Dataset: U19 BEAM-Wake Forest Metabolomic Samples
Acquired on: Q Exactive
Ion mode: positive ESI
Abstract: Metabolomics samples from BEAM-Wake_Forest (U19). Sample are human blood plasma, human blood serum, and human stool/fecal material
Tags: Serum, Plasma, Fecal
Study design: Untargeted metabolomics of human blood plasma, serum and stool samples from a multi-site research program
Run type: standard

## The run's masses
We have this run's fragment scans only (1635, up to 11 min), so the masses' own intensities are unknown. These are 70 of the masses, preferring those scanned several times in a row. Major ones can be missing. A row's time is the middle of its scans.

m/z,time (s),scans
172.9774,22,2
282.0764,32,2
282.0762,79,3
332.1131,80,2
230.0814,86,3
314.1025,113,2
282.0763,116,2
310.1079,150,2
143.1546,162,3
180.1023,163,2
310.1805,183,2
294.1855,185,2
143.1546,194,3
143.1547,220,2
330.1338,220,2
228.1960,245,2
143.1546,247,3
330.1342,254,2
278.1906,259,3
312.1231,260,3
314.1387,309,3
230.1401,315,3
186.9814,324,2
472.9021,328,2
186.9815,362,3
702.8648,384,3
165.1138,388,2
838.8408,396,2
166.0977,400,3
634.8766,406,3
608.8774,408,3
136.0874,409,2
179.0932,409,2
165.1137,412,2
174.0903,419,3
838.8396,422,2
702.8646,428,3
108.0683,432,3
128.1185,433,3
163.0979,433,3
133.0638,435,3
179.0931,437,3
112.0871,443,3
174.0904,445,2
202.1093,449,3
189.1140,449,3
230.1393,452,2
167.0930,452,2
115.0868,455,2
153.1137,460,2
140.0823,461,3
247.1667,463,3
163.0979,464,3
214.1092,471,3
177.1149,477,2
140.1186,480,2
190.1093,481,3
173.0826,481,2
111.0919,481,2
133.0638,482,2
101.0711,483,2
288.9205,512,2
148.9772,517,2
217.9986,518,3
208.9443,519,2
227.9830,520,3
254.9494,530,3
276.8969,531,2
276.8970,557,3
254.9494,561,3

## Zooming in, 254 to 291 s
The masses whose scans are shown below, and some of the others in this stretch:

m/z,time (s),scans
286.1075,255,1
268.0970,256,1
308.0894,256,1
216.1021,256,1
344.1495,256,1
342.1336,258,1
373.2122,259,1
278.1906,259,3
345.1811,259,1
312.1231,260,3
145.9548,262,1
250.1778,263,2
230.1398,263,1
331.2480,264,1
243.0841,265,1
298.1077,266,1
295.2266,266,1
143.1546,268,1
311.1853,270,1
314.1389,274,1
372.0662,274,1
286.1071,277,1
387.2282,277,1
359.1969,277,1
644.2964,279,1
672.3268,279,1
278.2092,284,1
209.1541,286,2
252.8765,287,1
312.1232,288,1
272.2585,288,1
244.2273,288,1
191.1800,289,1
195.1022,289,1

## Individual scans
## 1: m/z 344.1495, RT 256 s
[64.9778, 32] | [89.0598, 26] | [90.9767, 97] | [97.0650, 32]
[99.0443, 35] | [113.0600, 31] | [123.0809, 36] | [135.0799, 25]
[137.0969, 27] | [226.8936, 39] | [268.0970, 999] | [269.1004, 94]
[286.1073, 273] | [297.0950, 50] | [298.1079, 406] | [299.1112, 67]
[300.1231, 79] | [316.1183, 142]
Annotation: Ion formula C19H22NO5+; adduct and structure open.
Peak assignments:
  316.1183 C17H18NO5+ loss of C2H4
  300.1231 C17H18NO4+ loss of C2H4O
  298.1079 C17H16NO4+ loss of C2H6O
  286.1073 C16H16NO4+ loss of C3H6O
  268.0970 C16H14NO3+ loss of C3H8O2

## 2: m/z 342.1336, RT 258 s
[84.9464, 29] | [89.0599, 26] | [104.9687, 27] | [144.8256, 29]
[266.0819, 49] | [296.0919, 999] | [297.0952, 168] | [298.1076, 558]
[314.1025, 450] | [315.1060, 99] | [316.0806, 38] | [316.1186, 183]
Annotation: Ion formula C19H20NO5+; adduct and structure open.
Peak assignments:
  316.1186 C17H18NO5+ loss of C2H2
  314.1025 C17H16NO5+ loss of C2H4
  298.1076 C17H16NO4+ loss of C2H4O
  296.0919 C17H14NO4+ loss of C2H6O
  266.0819 C16H12NO3+ loss of C3H8O2

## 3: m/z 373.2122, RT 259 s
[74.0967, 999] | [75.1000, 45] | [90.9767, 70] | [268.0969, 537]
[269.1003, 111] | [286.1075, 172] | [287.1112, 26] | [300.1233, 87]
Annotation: Candidate ion formulas, none certain: C21H29N2O4+, score 0.34.

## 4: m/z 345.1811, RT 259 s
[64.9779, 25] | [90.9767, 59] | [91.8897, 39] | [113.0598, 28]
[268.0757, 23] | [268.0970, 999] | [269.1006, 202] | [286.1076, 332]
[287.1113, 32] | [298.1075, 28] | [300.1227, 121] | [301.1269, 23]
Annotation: Mass differences fit C2H7N to 300.1227, C3H9N to 286.1076. Candidate ion formulas, none certain: C19H25N2O4+, score 0.51. If right, neutral C19H24N2O4, [M+H]+. Assuming C19H25N2O4+: peaks explained: 300.1227 C17H18NO4+, 286.1076 C16H16NO4+, 268.0970 C16H14NO3+.

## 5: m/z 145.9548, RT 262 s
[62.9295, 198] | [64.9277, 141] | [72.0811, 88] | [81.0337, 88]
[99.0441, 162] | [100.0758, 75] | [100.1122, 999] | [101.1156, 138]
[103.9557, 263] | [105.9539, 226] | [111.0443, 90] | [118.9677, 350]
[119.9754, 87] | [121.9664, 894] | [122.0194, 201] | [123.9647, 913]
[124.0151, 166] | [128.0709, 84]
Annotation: Unassigned.

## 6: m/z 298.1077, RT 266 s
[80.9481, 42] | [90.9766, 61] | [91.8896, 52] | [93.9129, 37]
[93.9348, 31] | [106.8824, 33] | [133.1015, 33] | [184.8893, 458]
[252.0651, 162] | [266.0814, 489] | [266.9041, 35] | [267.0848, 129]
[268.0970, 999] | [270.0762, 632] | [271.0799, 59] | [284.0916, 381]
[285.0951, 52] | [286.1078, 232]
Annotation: Likely formula C17H15NO4 ([M+H]+, ion C17H16NO4+).
Peak assignments:
  284.0916 C16H14NO4+ loss of CH2
  270.0762 C15H12NO4+ loss of C2H4
  268.0970 C16H14NO3+ loss of CH2O
  266.0814 C16H12NO3+ loss of CH4O
  252.0651 C15H10NO3+ loss of C2H6O

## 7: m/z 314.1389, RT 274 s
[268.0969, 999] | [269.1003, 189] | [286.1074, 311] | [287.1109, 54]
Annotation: Coumarin 314, CCOC(=O)c1cc2cc3c4c(c2oc1=O)CCCN4CCC3; C18H19NO4, [M+H]+. No standard was run. Likely class: Coumarins and derivatives.
Ranked candidates for C18H19NO4 [M+H]+:
  Coumarin 314, CCOC(=O)c1cc2cc3c4c(c2oc1=O)CCCN4CCC3, p=94%
  something else, p=6%
Peak assignments:
  286.1074 C16H16NO4+ loss of C2H4
  268.0969 C16H14NO3+ loss of C2H6O

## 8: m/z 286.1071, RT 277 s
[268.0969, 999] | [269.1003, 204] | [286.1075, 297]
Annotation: Likely Coumarin 343, O=C(O)c1cc2cc3c4c(c2oc1=O)CCCN4CCC3 (C16H15NO4, [M+H]+). Likely class: Coumarins and derivatives.
Ranked candidates for C16H15NO4 [M+H]+:
  Coumarin 343, O=C(O)c1cc2cc3c4c(c2oc1=O)CCCN4CCC3, p=82%
  something else, p=18%
Peak assignments:
  286.1075 C16H16NO4+ precursor
  268.0969 C16H14NO3+ loss of H2O

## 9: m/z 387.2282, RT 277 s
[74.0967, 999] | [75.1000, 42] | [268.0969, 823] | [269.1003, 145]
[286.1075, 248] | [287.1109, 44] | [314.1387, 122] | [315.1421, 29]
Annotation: Likely formula C22H30N2O4 ([M+H]+, ion C22H31N2O4+).
Peak assignments:
  314.1387 C18H20NO4+ loss of C4H11N
  286.1075 C16H16NO4+
  74.0967 C4H12N+

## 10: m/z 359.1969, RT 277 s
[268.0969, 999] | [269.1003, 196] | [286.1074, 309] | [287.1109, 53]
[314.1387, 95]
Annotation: Ion formula probably C20H27N2O4+. Much of the strong signal is not assigned to this ion.

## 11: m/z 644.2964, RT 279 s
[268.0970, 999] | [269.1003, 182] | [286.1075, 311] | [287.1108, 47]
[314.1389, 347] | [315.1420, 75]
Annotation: Comes out with scan 7, and the two masses fit one molecule, C18H19NO4, as [M+H]+ there and [2M+NH4]+ here. So this ion is probably C36H42N3O8+.
Peak assignments:
  314.1389 C18H20NO4+
  286.1075 C16H16NO4+
  268.0970 C16H14NO3+

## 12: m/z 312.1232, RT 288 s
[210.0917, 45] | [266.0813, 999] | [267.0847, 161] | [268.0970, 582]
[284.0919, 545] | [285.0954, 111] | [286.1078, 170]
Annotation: Ion formula C18H18NO4+; adduct and structure open.
Peak assignments:
  286.1078 C16H16NO4+ loss of C2H2
  284.0919 C16H14NO4+ loss of C2H4
  268.0970 C16H14NO3+ loss of C2H4O
  266.0813 C16H12NO3+ loss of C2H6O
  210.0917 C14H12NO+

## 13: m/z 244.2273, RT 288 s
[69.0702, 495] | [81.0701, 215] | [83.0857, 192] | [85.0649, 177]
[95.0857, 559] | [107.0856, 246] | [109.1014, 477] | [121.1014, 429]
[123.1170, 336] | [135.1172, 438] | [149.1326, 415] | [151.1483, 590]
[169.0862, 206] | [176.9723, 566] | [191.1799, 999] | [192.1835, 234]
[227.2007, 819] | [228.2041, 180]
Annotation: Likely formula C14H26O2 ([M+NH4]+, ion C14H30NO2+).
Peak assignments:
  227.2007 C14H27O2+ loss of NH3
  191.1799 C14H23+ loss of 2 H2O + NH3
  151.1483 C11H19+
  149.1326 C11H17+
  123.1170 C9H15+
  121.1014 C9H13+
  109.1014 C8H13+
  107.0856 C8H11+
  95.0857 C7H11+
  85.0649 C5H9O+
  83.0857 C6H11+
  81.0701 C6H9+
  69.0702 C5H9+

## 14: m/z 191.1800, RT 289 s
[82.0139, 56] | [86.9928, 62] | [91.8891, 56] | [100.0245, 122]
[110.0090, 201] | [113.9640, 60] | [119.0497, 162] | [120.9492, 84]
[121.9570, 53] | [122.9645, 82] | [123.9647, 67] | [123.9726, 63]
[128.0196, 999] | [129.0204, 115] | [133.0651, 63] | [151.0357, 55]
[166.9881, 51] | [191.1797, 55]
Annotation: Ion formula probably C14H23+. This scan alone may not settle the call. Much of the strong signal is not assigned to this ion.

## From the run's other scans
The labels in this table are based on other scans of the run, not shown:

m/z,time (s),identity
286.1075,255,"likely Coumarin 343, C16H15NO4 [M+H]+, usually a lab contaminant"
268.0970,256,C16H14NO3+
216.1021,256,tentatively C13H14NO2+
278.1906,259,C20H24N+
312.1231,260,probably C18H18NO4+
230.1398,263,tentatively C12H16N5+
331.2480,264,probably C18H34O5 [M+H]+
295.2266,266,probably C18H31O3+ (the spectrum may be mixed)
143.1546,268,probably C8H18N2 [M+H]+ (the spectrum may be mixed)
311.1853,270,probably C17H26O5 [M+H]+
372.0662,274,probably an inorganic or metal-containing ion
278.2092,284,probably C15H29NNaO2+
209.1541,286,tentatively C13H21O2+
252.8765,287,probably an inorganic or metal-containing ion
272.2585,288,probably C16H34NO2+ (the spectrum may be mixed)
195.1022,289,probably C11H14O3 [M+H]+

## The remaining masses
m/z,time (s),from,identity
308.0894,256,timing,"probably [M+Na]+ of the molecule that gives 286.1075 (likely Coumarin 343), usually a lab contaminant"
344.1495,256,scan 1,C19H22NO5+
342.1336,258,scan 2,C19H20NO5+
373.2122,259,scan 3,unlabelled
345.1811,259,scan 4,unlabelled
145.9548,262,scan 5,unlabelled
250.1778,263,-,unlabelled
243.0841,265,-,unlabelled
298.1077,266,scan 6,probably C17H15NO4 [M+H]+
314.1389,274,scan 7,"Coumarin 314, C18H19NO4 [M+H]+, usually a lab contaminant"
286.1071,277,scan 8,"likely Coumarin 343, C16H15NO4 [M+H]+, usually a lab contaminant"
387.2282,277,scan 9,probably C22H30N2O4 [M+H]+
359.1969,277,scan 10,tentatively C20H27N2O4+ (the spectrum may be mixed)
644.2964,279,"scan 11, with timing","probably [2M+NH4]+ of the molecule that gives 314.1389 (Coumarin 314), usually a lab contaminant"
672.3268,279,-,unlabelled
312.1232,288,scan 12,C18H18NO4+
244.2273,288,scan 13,probably C14H26O2 [M+NH4]+
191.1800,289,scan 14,tentatively C14H23+ (the spectrum may be mixed)

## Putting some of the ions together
- At 255 s, 2 masses probably come from one molecule, likely Coumarin 343 (C16H15NO4), usually a lab contaminant: 286.1075 [M+H]+ and 308.0894 [M+Na]+.
- At 274 s, 2 masses probably come from one molecule, Coumarin 314 (C18H19NO4), usually a lab contaminant: 314.1389 [M+H]+ and 644.2964 [2M+NH4]+.